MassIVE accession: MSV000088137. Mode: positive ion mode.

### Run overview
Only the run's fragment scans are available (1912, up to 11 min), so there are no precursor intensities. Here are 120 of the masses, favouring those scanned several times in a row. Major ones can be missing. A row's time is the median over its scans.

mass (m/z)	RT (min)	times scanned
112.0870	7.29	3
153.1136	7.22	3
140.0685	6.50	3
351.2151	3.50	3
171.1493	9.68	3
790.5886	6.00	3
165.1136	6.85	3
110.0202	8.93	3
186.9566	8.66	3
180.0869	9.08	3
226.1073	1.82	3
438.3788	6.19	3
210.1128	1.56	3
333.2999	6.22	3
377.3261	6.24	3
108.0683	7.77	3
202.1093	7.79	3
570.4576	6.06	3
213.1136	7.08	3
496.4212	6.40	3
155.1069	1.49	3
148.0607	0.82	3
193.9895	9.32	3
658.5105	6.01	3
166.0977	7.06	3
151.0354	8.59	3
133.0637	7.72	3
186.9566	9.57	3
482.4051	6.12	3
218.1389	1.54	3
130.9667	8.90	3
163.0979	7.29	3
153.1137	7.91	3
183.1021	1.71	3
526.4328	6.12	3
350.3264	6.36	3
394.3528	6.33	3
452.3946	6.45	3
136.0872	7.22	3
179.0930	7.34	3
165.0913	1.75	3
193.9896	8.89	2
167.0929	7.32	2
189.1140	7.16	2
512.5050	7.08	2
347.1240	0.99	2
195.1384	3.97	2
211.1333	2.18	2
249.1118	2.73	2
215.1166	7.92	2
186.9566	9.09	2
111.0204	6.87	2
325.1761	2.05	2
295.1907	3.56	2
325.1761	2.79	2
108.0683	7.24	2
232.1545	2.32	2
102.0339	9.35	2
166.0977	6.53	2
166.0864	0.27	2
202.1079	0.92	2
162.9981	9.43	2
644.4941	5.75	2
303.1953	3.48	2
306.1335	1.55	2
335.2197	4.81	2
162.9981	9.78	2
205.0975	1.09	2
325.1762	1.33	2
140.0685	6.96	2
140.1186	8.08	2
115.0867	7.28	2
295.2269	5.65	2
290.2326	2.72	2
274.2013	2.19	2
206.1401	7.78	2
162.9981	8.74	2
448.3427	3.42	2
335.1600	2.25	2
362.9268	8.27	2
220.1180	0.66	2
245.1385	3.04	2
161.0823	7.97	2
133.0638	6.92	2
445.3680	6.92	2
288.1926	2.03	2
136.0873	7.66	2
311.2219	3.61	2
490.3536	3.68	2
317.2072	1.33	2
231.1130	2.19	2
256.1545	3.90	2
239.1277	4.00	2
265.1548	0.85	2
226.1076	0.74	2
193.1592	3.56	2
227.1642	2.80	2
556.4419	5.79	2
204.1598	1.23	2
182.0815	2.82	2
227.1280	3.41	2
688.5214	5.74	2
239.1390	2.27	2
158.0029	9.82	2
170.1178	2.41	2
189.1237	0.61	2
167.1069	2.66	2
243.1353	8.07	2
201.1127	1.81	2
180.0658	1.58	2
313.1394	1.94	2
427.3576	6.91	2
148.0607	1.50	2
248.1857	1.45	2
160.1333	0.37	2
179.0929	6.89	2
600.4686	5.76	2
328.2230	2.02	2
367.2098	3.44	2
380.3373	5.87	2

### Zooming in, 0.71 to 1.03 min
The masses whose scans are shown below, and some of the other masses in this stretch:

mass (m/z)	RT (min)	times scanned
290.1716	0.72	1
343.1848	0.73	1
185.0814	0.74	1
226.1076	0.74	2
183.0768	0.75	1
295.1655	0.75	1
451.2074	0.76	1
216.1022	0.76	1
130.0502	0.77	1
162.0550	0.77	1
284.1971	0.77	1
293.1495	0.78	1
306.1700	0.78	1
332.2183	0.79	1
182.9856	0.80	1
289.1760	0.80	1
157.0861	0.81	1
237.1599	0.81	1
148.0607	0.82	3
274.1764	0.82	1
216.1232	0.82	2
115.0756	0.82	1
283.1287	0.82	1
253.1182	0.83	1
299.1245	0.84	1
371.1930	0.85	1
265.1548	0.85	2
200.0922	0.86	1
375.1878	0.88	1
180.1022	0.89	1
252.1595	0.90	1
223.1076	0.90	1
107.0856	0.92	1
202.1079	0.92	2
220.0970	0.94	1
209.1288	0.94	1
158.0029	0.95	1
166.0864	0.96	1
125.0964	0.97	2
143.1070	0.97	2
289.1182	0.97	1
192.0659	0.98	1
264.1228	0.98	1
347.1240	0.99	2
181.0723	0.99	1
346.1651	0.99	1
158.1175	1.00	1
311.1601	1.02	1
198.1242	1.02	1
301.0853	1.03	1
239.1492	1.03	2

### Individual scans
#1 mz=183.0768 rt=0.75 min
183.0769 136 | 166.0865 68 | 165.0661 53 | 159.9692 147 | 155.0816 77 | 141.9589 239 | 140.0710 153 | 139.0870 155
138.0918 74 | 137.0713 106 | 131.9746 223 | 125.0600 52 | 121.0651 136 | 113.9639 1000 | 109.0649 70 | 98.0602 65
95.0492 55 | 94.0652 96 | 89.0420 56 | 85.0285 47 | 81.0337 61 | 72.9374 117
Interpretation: Ion formula C8H11N2O3+; adduct and structure open. Another ion of the same compound would help confirm this. Some main peaks are unassigned, so the spectrum may be mixed.

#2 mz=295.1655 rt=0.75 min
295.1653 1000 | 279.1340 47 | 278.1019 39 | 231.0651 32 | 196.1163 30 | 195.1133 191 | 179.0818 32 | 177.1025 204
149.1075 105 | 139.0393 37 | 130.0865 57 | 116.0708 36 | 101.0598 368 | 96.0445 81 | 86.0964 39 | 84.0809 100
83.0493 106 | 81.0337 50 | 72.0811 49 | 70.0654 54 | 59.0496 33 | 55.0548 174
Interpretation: Best ion formula, uncertain: C15H23N2O4+. (p = 0.81).
Peaks:
  55.0548 C4H7+
  59.0496 C3H7O+
  70.0654 C4H8N+
  72.0811 C4H10N+
  81.0337 C5H5O+
  83.0493 C5H7O+
  84.0809 C5H10N+
  86.0964 C5H12N+
  96.0445 C5H6NO+
  101.0598 C5H9O2+
  116.0708 C5H10NO2+
  130.0865 C6H12NO2+
  139.0393 C7H7O3+
  149.1075 C9H13N2+
  177.1025 C10H13N2O+
  179.0818 C9H11N2O2+
  195.1133 C10H15N2O2+
  279.1340 C14H19N2O4+ (CH4 lost)
  295.1653 C15H23N2O4+ (precursor)

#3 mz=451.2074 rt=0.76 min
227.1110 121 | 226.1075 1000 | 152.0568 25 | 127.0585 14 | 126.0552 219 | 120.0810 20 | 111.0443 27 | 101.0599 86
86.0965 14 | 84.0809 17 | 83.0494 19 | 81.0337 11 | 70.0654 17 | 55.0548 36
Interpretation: C22H31N2O8+; most likely C11H15NO4 as [2M+H]+. No structure assigned. Another ion of the same compound would help confirm this. (p = 0.72).
Peaks:
  101.0599 C5H9O2+
  126.0552 C6H8NO2+
  226.1075 C11H16NO4+

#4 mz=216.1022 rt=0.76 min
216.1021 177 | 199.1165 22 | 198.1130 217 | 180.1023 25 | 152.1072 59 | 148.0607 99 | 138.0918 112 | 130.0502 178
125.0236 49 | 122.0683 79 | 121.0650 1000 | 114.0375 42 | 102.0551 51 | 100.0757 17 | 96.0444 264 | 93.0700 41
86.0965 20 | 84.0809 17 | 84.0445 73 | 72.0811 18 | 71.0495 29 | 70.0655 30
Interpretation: Best ion formula, uncertain: C13H14NO2+. (p = 0.62).
Peaks:
  84.0445 C4H6NO+
  93.0700 C7H9+
  96.0444 C5H6NO+
  102.0551 C4H8NO2+
  121.0650 C8H9O+ (C5H5NO lost)
  216.1021 C13H14NO2+ (precursor)

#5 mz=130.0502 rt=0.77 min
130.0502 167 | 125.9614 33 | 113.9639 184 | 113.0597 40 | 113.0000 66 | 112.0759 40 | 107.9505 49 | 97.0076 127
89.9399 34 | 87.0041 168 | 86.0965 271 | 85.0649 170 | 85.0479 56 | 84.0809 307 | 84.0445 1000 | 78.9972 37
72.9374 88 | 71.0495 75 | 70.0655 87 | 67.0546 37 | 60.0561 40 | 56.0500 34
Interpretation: Ion formula C5H8NO3+; adduct and structure open.

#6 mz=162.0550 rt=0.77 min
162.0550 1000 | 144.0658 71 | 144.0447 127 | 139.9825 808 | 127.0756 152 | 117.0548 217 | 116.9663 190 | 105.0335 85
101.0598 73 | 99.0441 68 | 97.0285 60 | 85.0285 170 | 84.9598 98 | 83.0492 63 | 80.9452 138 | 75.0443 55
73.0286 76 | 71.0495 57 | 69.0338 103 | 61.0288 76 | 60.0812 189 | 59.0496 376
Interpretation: Ion formula C9H8NO2+; adduct and structure open. This scan alone may not settle the call.

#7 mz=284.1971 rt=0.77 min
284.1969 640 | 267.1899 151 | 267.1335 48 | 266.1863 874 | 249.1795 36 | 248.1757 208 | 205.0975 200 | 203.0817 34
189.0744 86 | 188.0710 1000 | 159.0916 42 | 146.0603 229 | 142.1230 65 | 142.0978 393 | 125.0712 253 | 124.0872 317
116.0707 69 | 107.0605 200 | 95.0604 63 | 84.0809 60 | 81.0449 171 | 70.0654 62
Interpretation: C14H26N3O3+; most likely C14H25N3O3 as [M+H]+. No structure assigned. (p = 0.80).
Peaks:
  70.0654 C4H8N+
  81.0449 C4H5N2+
  84.0809 C5H10N+
  95.0604 C5H7N2+
  107.0605 C6H7N2+
  116.0707 C5H10NO2+
  124.0872 C6H10N3+
  125.0712 C6H9N2O+
  142.0978 C6H12N3O+
  142.1230 C8H16NO+
  146.0603 C9H8NO+
  248.1757 C14H22N3O+ (2 H2O lost)
  266.1863 C14H24N3O2+ (H2O lost)
  284.1969 C14H26N3O3+ (precursor)

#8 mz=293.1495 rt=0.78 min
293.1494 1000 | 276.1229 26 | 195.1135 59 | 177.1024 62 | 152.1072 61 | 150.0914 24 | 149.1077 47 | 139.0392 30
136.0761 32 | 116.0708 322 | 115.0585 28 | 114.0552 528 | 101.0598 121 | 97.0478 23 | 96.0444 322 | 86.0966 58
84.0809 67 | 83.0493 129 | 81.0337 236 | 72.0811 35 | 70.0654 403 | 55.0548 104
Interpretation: C15H21N2O4+; most likely C15H20N2O4 as [M+H]+. No structure assigned. This scan alone may not settle the call. (p = 0.76).
Peaks:
  55.0548 C4H7+
  70.0654 C4H8N+
  72.0811 C4H10N+
  81.0337 C5H5O+
  83.0493 C5H7O+
  84.0809 C5H10N+
  86.0966 C5H12N+
  96.0444 C5H6NO+
  101.0598 C5H9O2+
  114.0552 C5H8NO2+
  116.0708 C5H10NO2+
  136.0761 C8H10NO+
  139.0392 C7H7O3+
  149.1077 C9H13N2+
  150.0914 C9H12NO+
  152.1072 C9H14NO+
  177.1024 C10H13N2O+
  195.1135 C10H15N2O2+ (C5H6O2 lost)
  276.1229 C15H18NO4+ (NH3 lost)
  293.1494 C15H21N2O4+ (precursor)

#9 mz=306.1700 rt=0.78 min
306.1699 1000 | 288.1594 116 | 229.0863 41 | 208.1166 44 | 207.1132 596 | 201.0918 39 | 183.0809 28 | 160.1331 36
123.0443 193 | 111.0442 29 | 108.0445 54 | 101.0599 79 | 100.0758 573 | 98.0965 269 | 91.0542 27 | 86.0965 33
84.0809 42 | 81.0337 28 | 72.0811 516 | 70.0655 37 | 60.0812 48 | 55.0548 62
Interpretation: Best ion formula, uncertain: C17H24NO4+. (p = 0.87).
Peaks:
  55.0548 C4H7+
  60.0812 C3H10N+
  70.0655 C4H8N+
  72.0811 C4H10N+
  81.0337 C5H5O+
  84.0809 C5H10N+
  86.0965 C5H12N+
  91.0542 C7H7+
  98.0965 C6H12N+
  100.0758 C5H10NO+
  101.0599 C5H9O2+
  108.0445 C6H6NO+
  111.0442 C6H7O2+
  123.0443 C7H7O2+
  160.1331 C8H18NO2+
  201.0918 C13H13O2+
  229.0863 C14H13O3+
  288.1594 C17H22NO3+ (H2O lost)
  306.1699 C17H24NO4+ (precursor)

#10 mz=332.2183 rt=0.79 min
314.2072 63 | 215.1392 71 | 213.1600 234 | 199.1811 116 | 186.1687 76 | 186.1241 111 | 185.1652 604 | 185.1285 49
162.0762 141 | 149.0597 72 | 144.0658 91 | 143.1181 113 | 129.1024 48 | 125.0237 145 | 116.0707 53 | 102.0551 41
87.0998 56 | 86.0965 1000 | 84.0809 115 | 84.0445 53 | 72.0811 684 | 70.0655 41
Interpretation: C15H30N3O5+; most likely C15H29N3O5 as [M+H]+. No structure assigned. (p = 0.97).
Ranked candidates for C15H29N3O5 [M+H]+:
  0.09 Leu-Val-Thr, CC(C)CC(N)C(=O)NC(C(=O)NC(C(=O)O)C(C)O)C(C)C
  0.03 Ile-Val-Thr, CCC(C)C(N)C(=O)NC(C(=O)NC(C(=O)O)C(C)O)C(C)C
  0.88 something else
Peaks:
  70.0655 C4H8N+
  72.0811 C4H10N+
  84.0445 C4H6NO+
  84.0809 C5H10N+
  86.0965 C5H12N+
  102.0551 C4H8NO2+
  116.0707 C5H10NO2+
  125.0237 C6H5O3+
  129.1024 C6H13N2O+
  143.1181 C7H15N2O+
  144.0658 C6H10NO3+
  149.0597 C9H9O2+
  162.0762 C6H12NO4+
  185.1285 C9H17N2O2+
  185.1652 C10H21N2O+
  186.1241 C8H16N3O2+
  199.1811 C11H23N2O+
  213.1600 C11H21N2O2+
  215.1392 C10H19N2O3+
  314.2072 C15H28N3O4+ (H2O lost)

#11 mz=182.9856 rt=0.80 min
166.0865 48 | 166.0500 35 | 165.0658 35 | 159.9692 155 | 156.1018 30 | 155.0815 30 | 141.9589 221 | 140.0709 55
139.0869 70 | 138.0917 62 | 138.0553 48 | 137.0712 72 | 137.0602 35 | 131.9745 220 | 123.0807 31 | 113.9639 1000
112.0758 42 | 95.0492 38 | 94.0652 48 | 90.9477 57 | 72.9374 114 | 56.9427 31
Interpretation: Reads as inorganic or metal-containing ion. (p = 0.80)

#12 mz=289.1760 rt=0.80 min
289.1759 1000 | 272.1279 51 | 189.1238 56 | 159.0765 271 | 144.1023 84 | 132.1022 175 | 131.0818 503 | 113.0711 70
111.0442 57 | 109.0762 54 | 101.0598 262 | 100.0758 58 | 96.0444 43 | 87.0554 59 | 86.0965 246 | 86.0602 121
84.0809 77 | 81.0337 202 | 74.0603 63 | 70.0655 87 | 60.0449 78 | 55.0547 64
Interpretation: Ion formula C13H25N2O5+; adduct and structure open. (p = 0.93). Likely class: Carboxylic acids and derivatives.
Peaks:
  55.0547 C4H7+
  60.0449 C2H6NO+
  70.0655 C4H8N+
  74.0603 C3H8NO+
  81.0337 C5H5O+
  84.0809 C5H10N+
  86.0602 C4H8NO+
  86.0965 C5H12N+
  87.0554 C3H7N2O+
  96.0444 C5H6NO+
  100.0758 C5H10NO+
  101.0598 C5H9O2+
  109.0762 C6H9N2+
  111.0442 C6H7O2+
  113.0711 C5H9N2O+
  131.0818 C5H11N2O2+
  132.1022 C6H14NO2+
  144.1023 C7H14NO2+
  159.0765 C6H11N2O3+
  189.1238 C8H17N2O3+
  289.1759 C13H25N2O5+ (precursor)

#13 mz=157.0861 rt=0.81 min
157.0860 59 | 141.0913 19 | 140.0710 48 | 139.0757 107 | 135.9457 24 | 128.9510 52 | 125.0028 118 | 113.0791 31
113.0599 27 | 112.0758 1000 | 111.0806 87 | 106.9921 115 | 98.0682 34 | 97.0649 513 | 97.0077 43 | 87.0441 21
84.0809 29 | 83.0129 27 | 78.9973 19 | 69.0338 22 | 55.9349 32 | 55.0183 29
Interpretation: C8H13O3+; most likely C8H12O3 as [M+H]+. No structure assigned. Some main peaks are unassigned, so the spectrum may be mixed.

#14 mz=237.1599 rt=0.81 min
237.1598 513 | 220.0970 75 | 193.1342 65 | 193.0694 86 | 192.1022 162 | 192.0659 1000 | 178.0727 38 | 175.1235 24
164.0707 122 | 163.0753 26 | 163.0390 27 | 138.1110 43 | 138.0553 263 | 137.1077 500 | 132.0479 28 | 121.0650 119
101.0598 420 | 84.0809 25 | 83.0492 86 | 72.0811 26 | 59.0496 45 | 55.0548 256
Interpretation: Best ion formula, uncertain: C13H21N2O2+. (p = 0.75).
Peaks:
  55.0548 C4H7+
  59.0496 C3H7O+
  83.0492 C5H7O+
  101.0598 C5H9O2+
  121.0650 C8H9O+
  137.1077 C8H13N2+
  138.0553 C7H8NO2+ (C6H13N lost)
  164.0707 C9H10NO2+ (C4H11N lost)
  192.1022 C11H14NO2+ (C2H7N lost)
  193.1342 C11H17N2O+ (C2H4O lost)
  237.1598 C13H21N2O2+ (precursor)

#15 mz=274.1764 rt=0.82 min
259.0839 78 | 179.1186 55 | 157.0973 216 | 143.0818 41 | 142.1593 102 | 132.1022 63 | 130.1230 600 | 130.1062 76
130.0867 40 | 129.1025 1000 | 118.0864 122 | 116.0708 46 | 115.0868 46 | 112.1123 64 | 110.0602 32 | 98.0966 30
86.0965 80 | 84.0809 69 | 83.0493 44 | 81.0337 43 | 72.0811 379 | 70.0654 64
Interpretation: C12H24N3O4+; most likely C12H23N3O4 as [M+H]+. No structure assigned. (p = 0.96).
Ranked candidates for C12H23N3O4 [M+H]+:
  0.23 Gly-Val-Val, CC(C)C(NC(=O)C(NC(=O)CN)C(C)C)C(=O)O
  0.77 something else
Peaks:
  70.0654 C4H8N+
  72.0811 C4H10N+
  81.0337 C5H5O+
  83.0493 C5H7O+
  84.0809 C5H10N+
  86.0965 C5H12N+
  112.1123 C7H14N+
  115.0868 C5H11N2O+
  116.0708 C5H10NO2+
  118.0864 C5H12NO2+
  129.1025 C6H13N2O+
  130.1230 C7H16NO+
  132.1022 C6H14NO2+
  142.1593 C9H20N+
  143.0818 C6H11N2O2+
  157.0973 C7H13N2O2+
  179.1186 C10H15N2O+

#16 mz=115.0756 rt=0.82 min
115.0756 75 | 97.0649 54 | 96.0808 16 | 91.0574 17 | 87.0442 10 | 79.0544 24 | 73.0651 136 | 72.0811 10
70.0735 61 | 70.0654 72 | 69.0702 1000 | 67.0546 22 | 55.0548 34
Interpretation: C6H11O2+; most likely C6H10O2 as [M+H]+. No structure assigned. (p = 0.99). Likely class: Lactones.
Ranked candidates for C6H10O2 [M+H]+:
  0.31 Caprolactone, O=C1CCCCCO1
  0.05 5-Hexanolide, CC1CCCC(=O)O1
  0.04 Gamma-Caprolactone, CCC1CCC(=O)O1
  0.60 something else
Peaks:
  69.0702 C5H9+ (CH2O2 lost)
  73.0651 C4H9O+ (C2H2O lost)
  97.0649 C6H9O+ (H2O lost)
  115.0756 C6H11O2+ (precursor)

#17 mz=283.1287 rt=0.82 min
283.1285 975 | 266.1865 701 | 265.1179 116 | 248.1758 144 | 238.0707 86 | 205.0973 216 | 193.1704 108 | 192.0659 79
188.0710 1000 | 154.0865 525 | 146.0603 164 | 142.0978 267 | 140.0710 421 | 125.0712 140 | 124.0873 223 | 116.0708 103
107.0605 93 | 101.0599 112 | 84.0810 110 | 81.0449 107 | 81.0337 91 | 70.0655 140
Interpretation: Best ion formula, uncertain: C13H19N2O5+. (p = 0.63).
Peaks:
  70.0655 C4H8N+
  81.0337 C5H5O+
  81.0449 C4H5N2+
  84.0810 C5H10N+
  101.0599 C5H9O2+
  107.0605 C6H7N2+
  116.0708 C5H10NO2+
  125.0712 C6H9N2O+
  140.0710 C7H10NO2+
  146.0603 C9H8NO+
  154.0865 C8H12NO2+
  188.0710 C11H10NO2+
  192.0659 C10H10NO3+ (C3H9NO2 lost)
  205.0973 C11H13N2O2+ (C2H6O3 lost)
  238.0707 C11H12NO5+ (C2H7N lost)
  265.1179 C13H17N2O4+ (H2O lost)
  283.1285 C13H19N2O5+ (precursor)

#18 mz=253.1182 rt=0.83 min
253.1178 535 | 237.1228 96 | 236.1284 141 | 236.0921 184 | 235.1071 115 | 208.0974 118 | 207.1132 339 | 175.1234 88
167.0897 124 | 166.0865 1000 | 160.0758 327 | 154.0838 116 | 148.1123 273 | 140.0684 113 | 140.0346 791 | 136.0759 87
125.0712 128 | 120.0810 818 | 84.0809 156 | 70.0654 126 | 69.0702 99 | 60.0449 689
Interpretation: Likely Ser-phe, NC(CO)C(=O)NC(Cc1ccccc1)C(=O)O or a close isomer (C12H16N2O4, [M+H]+). (p = 0.78). Likely class: Carboxylic acids and derivatives.
Ranked candidates for C12H16N2O4 [M+H]+:
  0.47 Ser-phe, NC(CO)C(=O)NC(Cc1ccccc1)C(=O)O
  0.53 something else
Peaks:
  60.0449 C2H6NO+
  69.0702 C5H9+
  70.0654 C4H8N+
  84.0809 C5H10N+
  120.0810 C8H10N+
  125.0712 C6H9N2O+
  136.0759 C8H10NO+
  140.0346 C6H6NO3+
  148.1123 C10H14N+
  160.0758 C10H10NO+ (C2H7NO3 lost)
  166.0865 C9H12NO2+ (C3H5NO2 lost)
  175.1234 C11H15N2+ (CH2O4 lost)
  207.1132 C11H15N2O2+ (CH2O2 lost)
  208.0974 C11H14NO3+ (CH3NO lost)
  235.1071 C12H15N2O3+ (H2O lost)
  236.0921 C12H14NO4+ (NH3 lost)
  253.1178 C12H17N2O4+ (precursor)

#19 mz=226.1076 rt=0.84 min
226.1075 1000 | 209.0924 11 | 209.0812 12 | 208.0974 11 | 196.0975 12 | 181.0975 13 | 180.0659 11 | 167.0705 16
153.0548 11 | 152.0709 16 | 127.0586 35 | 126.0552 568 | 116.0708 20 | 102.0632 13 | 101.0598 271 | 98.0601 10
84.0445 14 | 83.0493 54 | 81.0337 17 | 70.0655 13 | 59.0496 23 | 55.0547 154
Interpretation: Appears at about the same time as scan 3, and together they fit one molecule, C11H15NO4, as [2M+H]+ there and [M+H]+ here. The ion is then C11H16NO4+.
Peaks:
  55.0547 C4H7+
  83.0493 C5H7O+
  101.0598 C5H9O2+
  126.0552 C6H8NO2+
  226.1075 C11H16NO4+ (precursor)

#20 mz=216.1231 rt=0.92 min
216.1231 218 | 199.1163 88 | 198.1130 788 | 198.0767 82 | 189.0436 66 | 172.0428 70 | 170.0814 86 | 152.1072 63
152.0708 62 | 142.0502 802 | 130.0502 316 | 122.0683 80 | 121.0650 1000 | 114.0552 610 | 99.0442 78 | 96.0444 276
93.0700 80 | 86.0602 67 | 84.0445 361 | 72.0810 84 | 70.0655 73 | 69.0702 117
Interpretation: C10H18NO4+; most likely C10H17NO4 as [M+H]+. No structure assigned. (p = 0.98).
Ranked candidates for C10H17NO4 [M+H]+:
  0.42 CC(C)(O)CCN1C(=O)CCC1C(=O)O
  0.58 something else
Peaks:
  69.0702 C5H9+
  70.0655 C4H8N+
  72.0810 C4H10N+
  84.0445 C4H6NO+
  86.0602 C4H8NO+
  93.0700 C7H9+
  96.0444 C5H6NO+
  99.0442 C5H7O2+
  114.0552 C5H8NO2+
  121.0650 C8H9O+
  130.0502 C5H8NO3+ (C5H10O lost)
  142.0502 C6H8NO3+ (C4H10O lost)
  152.0708 C8H10NO2+
  152.1072 C9H14NO+ (CH2O2 + H2O lost)
  170.0814 C8H12NO3+ (C2H6O lost)
  198.1130 C10H16NO3+ (H2O lost)
  216.1231 C10H18NO4+ (precursor)

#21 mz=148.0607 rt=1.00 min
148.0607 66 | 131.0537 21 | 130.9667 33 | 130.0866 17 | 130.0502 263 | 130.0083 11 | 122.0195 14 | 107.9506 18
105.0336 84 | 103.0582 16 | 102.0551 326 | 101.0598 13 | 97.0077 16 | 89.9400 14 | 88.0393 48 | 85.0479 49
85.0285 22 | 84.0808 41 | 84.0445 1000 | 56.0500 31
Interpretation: Putatively glutamic acid (C5H9NO4, [M+H]+): NC(CCC(=O)O)C(=O)O.
Peaks:
  56.0500 C3H6N+ (C2H4O4 lost)
  84.0445 C4H6NO+ (CH2O2 + H2O lost)
  85.0285 C4H5O2+ (CH5NO2 lost)
  102.0551 C4H8NO2+ (CH2O2 lost)
  130.0502 C5H8NO3+ (H2O lost)
  148.0607 C5H10NO4+ (precursor)

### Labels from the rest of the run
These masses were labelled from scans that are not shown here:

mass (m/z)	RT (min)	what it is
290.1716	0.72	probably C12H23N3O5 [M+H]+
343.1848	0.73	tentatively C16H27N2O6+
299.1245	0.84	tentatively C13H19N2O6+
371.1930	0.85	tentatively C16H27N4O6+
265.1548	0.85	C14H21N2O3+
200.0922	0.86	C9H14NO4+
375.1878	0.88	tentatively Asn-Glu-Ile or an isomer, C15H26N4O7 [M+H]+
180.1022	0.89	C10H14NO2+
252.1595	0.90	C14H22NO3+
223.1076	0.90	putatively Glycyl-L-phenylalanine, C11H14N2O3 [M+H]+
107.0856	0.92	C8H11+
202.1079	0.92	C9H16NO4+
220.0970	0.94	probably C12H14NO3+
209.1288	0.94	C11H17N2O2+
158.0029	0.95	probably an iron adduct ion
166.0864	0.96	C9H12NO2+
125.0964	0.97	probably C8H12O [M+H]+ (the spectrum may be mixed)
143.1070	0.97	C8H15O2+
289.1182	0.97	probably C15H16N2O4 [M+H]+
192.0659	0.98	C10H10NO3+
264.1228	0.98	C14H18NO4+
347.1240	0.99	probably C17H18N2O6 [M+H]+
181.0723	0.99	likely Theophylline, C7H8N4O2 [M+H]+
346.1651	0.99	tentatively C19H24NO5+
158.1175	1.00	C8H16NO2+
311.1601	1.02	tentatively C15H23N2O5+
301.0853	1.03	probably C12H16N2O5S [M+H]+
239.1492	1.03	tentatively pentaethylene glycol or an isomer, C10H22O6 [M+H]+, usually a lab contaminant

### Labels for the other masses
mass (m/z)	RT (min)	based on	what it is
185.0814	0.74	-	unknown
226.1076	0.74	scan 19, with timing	probably [M+H]+ of the molecule that gives 451.2074 (C11H15NO4)
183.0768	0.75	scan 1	probably C8H11N2O3+ (the spectrum may be mixed)
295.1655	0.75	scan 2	tentatively C15H23N2O4+
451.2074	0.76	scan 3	probably C11H15NO4 [2M+H]+
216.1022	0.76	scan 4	tentatively C13H14NO2+
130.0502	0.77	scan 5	probably C5H8NO3+
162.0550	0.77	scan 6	probably C9H8NO2+
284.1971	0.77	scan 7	probably C14H25N3O3 [M+H]+
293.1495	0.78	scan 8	probably C15H20N2O4 [M+H]+
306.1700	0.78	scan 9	tentatively C17H24NO4+
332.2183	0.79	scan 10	probably C15H29N3O5 [M+H]+
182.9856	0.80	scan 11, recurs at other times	probably an inorganic or metal-containing ion (perhaps background, or a peak's tail)
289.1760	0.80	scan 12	C13H25N2O5+
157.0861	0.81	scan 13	probably C8H12O3 [M+H]+ (the spectrum may be mixed)
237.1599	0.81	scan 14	tentatively C13H21N2O2+
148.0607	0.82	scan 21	putatively glutamic acid, C5H9NO4 [M+H]+
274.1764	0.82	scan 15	probably C12H23N3O4 [M+H]+
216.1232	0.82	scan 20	probably C10H17NO4 [M+H]+
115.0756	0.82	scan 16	probably C6H10O2 [M+H]+
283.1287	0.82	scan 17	tentatively C13H19N2O5+
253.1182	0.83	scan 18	likely Ser-phe or an isomer, C12H16N2O4 [M+H]+
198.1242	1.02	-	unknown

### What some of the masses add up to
- At 0.76 min, 2 masses probably come from one molecule, C11H15NO4: 451.2074 [2M+H]+ and 226.1076 [M+H]+.